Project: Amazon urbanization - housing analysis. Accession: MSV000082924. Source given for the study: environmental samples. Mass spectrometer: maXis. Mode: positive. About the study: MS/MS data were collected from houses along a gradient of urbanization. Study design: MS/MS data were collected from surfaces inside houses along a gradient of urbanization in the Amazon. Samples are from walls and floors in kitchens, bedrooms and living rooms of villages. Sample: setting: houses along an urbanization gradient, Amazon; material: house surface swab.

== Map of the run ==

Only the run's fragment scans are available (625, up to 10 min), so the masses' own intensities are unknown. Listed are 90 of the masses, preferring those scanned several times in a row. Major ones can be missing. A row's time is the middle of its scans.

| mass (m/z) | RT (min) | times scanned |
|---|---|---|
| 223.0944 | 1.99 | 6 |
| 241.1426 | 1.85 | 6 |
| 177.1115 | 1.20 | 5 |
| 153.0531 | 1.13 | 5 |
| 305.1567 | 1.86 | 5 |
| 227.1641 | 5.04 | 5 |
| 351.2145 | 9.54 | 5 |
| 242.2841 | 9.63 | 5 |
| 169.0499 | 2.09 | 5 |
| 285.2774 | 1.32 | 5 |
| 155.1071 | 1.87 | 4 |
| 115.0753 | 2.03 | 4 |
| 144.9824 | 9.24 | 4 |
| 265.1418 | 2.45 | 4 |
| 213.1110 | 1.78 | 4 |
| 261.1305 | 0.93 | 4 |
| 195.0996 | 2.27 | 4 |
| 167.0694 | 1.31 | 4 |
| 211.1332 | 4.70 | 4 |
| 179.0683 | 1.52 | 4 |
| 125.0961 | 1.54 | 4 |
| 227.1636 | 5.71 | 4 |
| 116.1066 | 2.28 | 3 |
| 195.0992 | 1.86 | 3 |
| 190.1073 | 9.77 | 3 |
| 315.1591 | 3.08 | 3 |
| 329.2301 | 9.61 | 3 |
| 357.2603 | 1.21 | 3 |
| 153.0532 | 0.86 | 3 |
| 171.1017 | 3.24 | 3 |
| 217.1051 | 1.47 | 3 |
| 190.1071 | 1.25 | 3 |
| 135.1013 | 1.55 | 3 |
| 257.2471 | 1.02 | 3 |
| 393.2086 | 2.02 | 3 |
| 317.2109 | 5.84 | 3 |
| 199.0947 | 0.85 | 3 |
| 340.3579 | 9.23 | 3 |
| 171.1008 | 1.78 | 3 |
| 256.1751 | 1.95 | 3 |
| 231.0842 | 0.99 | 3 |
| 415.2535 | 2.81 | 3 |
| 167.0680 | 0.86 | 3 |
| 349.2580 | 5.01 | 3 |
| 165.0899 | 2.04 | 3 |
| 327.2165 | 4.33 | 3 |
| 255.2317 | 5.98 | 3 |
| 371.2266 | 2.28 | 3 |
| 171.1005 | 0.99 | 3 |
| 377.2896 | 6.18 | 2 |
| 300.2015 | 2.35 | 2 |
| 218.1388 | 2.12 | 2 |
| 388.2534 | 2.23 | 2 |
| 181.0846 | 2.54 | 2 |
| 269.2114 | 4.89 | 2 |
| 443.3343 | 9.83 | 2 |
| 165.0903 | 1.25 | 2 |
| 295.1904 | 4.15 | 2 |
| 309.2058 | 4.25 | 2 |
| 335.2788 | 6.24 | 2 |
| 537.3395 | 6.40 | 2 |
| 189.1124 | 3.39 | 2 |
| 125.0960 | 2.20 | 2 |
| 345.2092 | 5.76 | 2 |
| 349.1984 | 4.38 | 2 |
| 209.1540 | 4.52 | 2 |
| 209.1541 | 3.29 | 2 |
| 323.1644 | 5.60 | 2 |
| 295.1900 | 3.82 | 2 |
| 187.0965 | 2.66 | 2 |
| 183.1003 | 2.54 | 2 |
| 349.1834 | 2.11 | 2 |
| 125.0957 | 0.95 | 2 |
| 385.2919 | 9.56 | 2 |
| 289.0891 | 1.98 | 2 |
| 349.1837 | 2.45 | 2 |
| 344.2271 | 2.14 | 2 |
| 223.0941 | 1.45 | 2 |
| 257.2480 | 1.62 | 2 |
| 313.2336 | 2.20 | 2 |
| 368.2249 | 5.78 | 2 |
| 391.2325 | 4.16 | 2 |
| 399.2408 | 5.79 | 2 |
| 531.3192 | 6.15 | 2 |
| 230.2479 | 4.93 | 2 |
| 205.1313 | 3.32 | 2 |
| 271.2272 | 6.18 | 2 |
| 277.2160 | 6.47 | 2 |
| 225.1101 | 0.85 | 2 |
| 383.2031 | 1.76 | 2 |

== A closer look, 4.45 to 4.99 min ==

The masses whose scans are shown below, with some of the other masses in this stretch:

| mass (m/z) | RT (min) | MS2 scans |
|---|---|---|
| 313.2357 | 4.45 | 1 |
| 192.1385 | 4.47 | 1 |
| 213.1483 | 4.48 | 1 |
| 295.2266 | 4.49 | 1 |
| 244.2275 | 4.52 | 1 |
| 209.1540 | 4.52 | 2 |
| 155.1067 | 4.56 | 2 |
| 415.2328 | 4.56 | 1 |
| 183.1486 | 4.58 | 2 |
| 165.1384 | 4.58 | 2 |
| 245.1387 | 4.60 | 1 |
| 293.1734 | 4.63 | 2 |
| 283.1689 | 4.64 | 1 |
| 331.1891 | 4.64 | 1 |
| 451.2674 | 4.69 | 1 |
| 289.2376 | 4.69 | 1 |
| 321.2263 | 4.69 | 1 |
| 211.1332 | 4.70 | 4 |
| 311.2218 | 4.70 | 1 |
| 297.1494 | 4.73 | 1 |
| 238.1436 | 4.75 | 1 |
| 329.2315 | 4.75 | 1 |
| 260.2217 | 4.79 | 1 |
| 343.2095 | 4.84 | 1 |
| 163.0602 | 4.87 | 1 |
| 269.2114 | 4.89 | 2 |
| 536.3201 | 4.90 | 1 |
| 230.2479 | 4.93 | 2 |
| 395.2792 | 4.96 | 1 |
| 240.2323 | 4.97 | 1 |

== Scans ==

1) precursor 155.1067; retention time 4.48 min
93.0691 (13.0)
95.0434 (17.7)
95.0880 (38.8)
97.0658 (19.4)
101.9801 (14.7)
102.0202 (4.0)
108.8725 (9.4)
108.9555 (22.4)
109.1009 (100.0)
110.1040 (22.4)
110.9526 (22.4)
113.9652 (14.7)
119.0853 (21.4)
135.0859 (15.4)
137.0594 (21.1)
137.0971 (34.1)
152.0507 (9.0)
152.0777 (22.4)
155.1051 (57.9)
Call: Ion formula C9H15O2+; adduct and structure open.

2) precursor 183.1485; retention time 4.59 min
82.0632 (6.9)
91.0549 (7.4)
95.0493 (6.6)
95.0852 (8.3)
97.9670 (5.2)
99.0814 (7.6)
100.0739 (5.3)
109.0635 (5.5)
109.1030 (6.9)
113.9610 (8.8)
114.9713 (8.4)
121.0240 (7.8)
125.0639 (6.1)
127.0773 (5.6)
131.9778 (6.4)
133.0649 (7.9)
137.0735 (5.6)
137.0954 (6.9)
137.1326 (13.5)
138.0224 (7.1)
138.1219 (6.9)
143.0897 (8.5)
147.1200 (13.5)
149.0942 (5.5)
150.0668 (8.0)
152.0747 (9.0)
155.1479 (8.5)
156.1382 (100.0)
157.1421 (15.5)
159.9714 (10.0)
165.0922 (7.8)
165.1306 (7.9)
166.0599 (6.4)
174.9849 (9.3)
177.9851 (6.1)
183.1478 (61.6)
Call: Best ion formula, uncertain: C10H19N2O+. This scan alone may not settle the call.
Peak formulas, by exact mass: m/z 91.0549 C7H7+ | m/z 95.0493 C6H7O+ loss of C4H12N2 | m/z 95.0852 C7H11+ loss of C3H8N2O | m/z 99.0814 C6H11O+ loss of C4H8N2 | m/z 109.0635 C7H9O+ loss of C3H10N2 | m/z 137.0954 C9H13O+ loss of CH6N2 | m/z 156.1382 C9H18NO+ loss of HCN | m/z 183.1478 precursor

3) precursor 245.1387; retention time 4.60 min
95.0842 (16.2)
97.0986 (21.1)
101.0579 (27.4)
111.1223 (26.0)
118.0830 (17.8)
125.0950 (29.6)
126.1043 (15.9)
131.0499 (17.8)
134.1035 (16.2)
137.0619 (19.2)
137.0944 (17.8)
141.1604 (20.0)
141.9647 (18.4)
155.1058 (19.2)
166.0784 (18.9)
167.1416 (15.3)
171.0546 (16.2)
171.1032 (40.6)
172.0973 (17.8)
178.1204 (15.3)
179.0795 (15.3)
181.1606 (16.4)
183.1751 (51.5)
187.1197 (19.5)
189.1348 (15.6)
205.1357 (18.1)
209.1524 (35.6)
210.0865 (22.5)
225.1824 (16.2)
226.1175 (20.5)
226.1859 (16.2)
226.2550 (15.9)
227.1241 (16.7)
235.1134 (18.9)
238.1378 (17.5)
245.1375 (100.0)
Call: Best ion formula, uncertain: C12H21O5+. Possibly formed in the source. Some main peaks are unassigned, so the spectrum may be mixed.

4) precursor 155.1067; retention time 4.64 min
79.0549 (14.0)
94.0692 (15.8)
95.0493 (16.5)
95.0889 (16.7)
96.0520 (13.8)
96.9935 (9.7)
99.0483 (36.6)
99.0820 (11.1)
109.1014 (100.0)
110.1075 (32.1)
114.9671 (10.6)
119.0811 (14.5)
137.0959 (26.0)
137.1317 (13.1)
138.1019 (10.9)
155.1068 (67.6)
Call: C9H15O2+; most likely C9H14O2 as [M+H]+. No structure assigned.

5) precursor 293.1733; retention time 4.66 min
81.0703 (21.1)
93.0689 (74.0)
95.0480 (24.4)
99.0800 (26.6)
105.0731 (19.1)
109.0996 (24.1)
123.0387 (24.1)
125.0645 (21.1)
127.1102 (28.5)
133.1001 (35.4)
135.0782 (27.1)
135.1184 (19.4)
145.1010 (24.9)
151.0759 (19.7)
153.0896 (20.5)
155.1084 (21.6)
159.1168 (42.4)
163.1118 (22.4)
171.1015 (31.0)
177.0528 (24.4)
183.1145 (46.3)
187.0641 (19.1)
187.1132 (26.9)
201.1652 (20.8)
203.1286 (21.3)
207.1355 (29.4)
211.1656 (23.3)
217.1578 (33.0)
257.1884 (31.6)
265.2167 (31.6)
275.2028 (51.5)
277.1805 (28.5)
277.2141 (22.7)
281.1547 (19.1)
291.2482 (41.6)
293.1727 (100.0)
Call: Best ion formula, uncertain: C17H25O4+. The call may need more than this one scan.

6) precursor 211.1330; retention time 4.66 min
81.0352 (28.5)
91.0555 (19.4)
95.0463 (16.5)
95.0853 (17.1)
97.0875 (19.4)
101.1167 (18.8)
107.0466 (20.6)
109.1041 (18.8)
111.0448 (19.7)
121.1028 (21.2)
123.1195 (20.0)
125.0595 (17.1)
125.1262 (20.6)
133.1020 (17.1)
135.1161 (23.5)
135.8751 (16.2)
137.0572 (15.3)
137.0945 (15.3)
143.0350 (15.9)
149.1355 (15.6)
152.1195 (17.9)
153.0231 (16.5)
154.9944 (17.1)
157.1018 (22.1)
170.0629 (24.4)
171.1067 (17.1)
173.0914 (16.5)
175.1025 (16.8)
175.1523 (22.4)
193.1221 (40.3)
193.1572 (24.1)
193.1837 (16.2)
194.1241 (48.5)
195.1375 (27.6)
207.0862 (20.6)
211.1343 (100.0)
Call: Best ion formula, uncertain: C12H19O3+. Some main peaks are unassigned, so the spectrum may be mixed.

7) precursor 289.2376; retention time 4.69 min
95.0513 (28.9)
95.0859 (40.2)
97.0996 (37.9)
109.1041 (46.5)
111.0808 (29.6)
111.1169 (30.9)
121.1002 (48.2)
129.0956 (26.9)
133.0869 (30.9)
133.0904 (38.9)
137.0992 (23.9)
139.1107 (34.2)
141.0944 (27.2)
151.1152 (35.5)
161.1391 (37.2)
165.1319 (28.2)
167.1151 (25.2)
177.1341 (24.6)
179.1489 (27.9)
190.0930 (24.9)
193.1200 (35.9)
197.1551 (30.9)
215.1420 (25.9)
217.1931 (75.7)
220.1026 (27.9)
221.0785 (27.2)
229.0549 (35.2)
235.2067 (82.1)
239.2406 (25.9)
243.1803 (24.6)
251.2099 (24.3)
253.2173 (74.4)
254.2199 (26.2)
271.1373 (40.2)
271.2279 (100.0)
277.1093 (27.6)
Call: Best ion formula, uncertain: C16H33O4+. Some main peaks are unassigned, so the spectrum may be mixed.

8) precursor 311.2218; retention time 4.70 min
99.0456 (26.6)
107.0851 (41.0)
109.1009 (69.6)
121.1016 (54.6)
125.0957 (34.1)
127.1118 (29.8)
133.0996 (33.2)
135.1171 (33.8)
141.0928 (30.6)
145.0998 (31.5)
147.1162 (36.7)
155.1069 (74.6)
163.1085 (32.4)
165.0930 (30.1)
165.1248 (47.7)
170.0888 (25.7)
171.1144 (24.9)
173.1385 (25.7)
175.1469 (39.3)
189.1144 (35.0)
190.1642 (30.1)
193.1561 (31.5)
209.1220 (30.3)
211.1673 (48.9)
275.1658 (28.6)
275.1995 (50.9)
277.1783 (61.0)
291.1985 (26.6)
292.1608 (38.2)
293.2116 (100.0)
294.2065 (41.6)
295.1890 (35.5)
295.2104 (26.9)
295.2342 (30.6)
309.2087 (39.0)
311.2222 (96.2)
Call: Best ion formula, uncertain: C18H31O4+.

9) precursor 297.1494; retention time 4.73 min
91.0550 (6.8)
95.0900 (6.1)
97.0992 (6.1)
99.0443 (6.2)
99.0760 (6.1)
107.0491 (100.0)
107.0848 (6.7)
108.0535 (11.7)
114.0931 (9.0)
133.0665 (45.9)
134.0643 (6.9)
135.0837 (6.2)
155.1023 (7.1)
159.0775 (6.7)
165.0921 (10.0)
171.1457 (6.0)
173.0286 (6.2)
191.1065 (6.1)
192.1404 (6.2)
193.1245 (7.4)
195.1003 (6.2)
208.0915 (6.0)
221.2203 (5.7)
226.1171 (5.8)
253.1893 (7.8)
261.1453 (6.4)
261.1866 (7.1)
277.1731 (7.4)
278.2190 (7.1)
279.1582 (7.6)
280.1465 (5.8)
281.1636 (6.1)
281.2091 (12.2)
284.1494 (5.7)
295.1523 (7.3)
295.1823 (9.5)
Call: C19H21O3+; most likely C19H20O3 as [M+H]+. No structure assigned.
Peak formulas, by exact mass: m/z 91.0550 C7H7+ | m/z 99.0443 C5H7O2+ | m/z 107.0491 C7H7O+ | m/z 107.0848 C8H11+ | m/z 165.0921 C10H13O2+ | m/z 191.1065 C12H15O2+ | m/z 195.1003 C11H15O3+

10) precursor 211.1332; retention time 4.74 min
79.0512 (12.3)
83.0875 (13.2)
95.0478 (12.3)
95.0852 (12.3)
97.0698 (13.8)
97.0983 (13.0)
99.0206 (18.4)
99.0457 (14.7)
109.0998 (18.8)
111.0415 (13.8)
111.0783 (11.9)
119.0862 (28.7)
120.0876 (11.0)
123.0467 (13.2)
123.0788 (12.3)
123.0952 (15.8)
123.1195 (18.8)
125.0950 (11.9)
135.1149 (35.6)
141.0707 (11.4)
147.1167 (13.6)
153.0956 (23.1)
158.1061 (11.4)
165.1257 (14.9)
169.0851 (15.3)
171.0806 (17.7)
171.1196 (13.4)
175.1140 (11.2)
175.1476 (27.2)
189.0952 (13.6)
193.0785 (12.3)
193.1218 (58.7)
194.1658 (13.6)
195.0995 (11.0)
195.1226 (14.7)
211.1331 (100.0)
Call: Ion formula C12H19O3+; adduct and structure open. Some main peaks are unassigned, so the spectrum may be mixed.

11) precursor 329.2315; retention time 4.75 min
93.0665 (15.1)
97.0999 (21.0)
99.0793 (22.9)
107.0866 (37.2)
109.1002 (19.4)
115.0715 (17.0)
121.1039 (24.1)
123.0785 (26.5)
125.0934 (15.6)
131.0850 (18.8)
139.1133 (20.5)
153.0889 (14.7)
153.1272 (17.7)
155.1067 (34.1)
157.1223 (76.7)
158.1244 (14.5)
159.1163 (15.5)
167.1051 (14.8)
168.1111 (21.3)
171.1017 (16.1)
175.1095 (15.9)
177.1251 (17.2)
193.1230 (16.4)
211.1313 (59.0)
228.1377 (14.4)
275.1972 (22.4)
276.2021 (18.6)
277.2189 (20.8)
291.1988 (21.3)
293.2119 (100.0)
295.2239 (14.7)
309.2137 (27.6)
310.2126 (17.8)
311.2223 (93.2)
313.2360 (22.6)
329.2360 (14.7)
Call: Best ion formula, uncertain: C18H33O5+.
Peak formulas, by exact mass: m/z 97.0999 C7H13+ | m/z 99.0793 C6H11O+ | m/z 107.0866 C8H11+ | m/z 109.1002 C8H13+ | m/z 131.0850 C10H11+ | m/z 153.1272 C10H17O+ | m/z 155.1067 C9H15O2+ | m/z 157.1223 C9H17O2+ | m/z 159.1163 C12H15+ | m/z 171.1017 C9H15O3+ | m/z 211.1313 C12H19O3+ | m/z 293.2119 C18H29O3+ loss of 2 H2O | m/z 310.2126 C18H30O4+• | m/z 311.2223 C18H31O4+ loss of H2O

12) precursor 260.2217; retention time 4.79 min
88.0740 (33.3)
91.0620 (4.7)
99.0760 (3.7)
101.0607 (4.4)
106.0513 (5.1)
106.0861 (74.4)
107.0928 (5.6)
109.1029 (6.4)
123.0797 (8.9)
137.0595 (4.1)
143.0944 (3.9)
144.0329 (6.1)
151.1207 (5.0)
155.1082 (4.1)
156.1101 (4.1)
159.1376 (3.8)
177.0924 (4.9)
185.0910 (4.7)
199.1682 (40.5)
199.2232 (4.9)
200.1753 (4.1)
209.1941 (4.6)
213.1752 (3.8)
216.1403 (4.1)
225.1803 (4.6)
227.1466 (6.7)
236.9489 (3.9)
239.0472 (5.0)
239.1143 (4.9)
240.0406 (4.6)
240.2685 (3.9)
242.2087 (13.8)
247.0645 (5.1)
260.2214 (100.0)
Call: [M+H]+ of C14H29NO3, probably N,N-bis(2-hydroxyethyl)decanamide, CCCCCCCCCC(=O)N(CCO)CCO. Class: Fatty Acyls.
Peak formulas, by exact mass: m/z 101.0607 C5H9O2+ | m/z 106.0861 C4H12NO2+ (*N(CCO)CCO) | m/z 123.0797 C8H11O+ | m/z 159.1376 C9H19O2+ | m/z 199.1682 C12H23O2+ loss of C2H7NO | m/z 260.2214 precursor
Possible structures for C14H29NO3 [M+H]+ (probability): N,N-bis(2-hydroxyethyl)decanamide, CCCCCCCCCC(=O)N(CCO)CCO, p=0.72 | other, p=0.28

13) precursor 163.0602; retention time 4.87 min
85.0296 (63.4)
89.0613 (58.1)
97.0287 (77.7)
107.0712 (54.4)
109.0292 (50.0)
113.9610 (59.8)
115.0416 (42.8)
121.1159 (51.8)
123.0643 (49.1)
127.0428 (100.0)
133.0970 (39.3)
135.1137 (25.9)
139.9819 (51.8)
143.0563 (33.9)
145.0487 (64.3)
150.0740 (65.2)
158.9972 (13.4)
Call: Ion formula C6H11O5+; adduct and structure open.

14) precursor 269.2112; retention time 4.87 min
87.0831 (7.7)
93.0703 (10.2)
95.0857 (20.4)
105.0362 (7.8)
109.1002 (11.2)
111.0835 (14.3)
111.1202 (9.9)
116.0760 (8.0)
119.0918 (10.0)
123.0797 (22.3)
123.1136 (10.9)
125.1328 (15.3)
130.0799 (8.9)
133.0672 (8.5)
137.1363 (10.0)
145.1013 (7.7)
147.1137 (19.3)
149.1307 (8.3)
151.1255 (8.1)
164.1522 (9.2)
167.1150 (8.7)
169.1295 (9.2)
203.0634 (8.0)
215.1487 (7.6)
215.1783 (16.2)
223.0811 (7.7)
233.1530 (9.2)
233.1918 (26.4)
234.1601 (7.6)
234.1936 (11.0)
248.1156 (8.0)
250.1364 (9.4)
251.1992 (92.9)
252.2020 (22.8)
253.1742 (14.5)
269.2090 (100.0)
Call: Best ion formula, uncertain: C16H29O3+.
Peak formulas, by exact mass: m/z 93.0703 C7H9+ | m/z 95.0857 C7H11+ | m/z 109.1002 C8H13+ | m/z 123.0797 C8H11O+ | m/z 125.1328 C9H17+ | m/z 145.1013 C11H13+ | m/z 215.1783 C16H23+ loss of 3 H2O | m/z 251.1992 C16H27O2+ loss of H2O | m/z 269.2090 precursor
Possible structures for C16H28O3 [M+H]+ (probability): 2-heptyl-6-hydroxy-2,3,6,7,8,9-hexahydrooxecin-10-one, CCCCCCCC1CC=CC(O)CCCC(=O)O1, p=0.13 | CC(C)CC1CC=CCC(C)C(O)CCCC(=O)O1, p=0.04 | other, p=0.83

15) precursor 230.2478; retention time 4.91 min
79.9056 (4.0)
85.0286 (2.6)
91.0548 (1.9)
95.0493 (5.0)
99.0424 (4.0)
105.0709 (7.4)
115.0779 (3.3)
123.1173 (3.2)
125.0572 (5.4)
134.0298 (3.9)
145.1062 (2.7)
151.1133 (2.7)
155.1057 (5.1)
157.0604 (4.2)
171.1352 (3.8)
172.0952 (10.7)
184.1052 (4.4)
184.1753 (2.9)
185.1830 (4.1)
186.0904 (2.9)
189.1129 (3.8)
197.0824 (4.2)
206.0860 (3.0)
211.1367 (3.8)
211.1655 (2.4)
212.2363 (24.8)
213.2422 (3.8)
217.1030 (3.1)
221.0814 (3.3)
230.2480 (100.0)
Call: Best ion formula, uncertain: C14H32NO+.

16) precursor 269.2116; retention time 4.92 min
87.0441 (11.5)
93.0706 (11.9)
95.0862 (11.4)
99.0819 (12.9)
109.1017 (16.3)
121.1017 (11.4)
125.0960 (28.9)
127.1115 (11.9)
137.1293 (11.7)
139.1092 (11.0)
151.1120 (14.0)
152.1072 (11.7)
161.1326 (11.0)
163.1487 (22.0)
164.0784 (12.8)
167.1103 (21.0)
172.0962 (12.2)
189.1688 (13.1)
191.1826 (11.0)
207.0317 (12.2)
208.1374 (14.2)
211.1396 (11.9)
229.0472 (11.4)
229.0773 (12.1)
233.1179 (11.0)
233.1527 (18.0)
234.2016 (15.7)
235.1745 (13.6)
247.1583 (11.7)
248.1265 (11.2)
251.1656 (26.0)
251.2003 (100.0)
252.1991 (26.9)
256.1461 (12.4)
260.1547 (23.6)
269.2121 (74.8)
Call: Best ion formula, uncertain: C16H29O3+. Some main peaks are unassigned, so the spectrum may be mixed.

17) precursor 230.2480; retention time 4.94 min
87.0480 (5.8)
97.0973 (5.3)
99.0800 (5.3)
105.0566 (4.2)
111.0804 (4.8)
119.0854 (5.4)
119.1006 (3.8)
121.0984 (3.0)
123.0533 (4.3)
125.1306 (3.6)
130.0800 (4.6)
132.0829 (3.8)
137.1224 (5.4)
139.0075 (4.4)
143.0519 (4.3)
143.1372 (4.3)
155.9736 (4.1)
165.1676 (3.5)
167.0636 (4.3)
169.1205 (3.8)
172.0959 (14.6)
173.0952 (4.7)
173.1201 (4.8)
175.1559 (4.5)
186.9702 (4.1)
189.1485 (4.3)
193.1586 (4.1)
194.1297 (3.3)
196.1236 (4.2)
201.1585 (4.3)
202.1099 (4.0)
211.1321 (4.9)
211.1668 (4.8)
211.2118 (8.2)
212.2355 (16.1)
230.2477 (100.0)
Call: Best ion formula, uncertain: C14H32NO+.

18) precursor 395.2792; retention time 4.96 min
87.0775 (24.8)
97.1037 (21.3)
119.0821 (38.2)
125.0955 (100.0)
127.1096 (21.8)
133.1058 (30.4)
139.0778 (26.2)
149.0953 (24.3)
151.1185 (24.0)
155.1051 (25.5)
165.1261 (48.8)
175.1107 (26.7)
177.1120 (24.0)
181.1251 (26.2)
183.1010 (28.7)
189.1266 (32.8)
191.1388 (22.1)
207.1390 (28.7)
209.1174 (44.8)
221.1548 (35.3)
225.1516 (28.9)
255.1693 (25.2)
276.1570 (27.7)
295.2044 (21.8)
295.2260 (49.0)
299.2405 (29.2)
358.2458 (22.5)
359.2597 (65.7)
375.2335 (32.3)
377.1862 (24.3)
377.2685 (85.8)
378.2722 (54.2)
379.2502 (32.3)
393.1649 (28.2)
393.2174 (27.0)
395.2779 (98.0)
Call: Best ion formula, uncertain: C23H39O5+.
Peak formulas, by exact mass: m/z 125.0955 C8H13O+ | m/z 149.0953 C10H13O+ | m/z 165.1261 C11H17O+ | m/z 175.1107 C12H15O+ | m/z 183.1010 C10H15O3+ | m/z 189.1266 C13H17O+ | m/z 207.1390 C13H19O2+ | m/z 209.1174 C12H17O3+ | m/z 221.1548 C14H21O2+ | m/z 295.2044 C21H27O+ | m/z 295.2260 C18H31O3+ | m/z 359.2597 C23H35O3+ loss of 2 H2O | m/z 377.2685 C23H37O4+ loss of H2O | m/z 379.2502 C22H35O5+ loss of CH4 | m/z 395.2779 precursor

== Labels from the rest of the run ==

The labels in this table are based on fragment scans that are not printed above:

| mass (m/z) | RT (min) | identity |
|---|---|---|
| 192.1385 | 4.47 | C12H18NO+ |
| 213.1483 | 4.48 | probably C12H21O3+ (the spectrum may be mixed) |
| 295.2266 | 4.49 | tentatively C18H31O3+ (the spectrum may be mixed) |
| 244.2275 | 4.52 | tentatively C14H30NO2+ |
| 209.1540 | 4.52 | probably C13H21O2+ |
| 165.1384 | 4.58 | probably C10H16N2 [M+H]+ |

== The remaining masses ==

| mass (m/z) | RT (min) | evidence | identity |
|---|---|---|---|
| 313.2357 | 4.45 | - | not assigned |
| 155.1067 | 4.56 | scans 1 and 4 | probably C9H14O2 [M+H]+ |
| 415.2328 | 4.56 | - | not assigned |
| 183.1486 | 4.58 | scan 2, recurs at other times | tentatively C10H19N2O+ (perhaps background, or a peak's tail) |
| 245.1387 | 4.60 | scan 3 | tentatively C12H21O5+ (the spectrum may be mixed) |
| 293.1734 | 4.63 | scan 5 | tentatively C17H25O4+ |
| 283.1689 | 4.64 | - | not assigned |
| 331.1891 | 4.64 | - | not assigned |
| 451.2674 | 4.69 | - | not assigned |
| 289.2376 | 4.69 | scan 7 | tentatively C16H33O4+ (the spectrum may be mixed) |
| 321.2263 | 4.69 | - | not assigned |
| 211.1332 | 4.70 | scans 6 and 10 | tentatively C12H19O3+ (the spectrum may be mixed) |
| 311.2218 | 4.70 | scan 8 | tentatively C18H31O4+ |
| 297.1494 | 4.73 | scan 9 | probably C19H20O3 [M+H]+ |
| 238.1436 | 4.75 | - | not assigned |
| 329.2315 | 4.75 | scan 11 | tentatively C18H33O5+ |
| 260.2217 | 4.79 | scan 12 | likely N,N-bis(2-hydroxyethyl)decanamide, C14H29NO3 [M+H]+, usually a lab contaminant |
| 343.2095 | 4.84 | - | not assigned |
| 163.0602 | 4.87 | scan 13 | probably C6H11O5+ |
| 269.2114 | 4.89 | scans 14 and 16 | tentatively C16H29O3+ |
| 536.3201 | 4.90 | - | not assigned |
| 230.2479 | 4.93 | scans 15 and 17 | tentatively C14H32NO+ |
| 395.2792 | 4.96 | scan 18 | tentatively C23H39O5+ |
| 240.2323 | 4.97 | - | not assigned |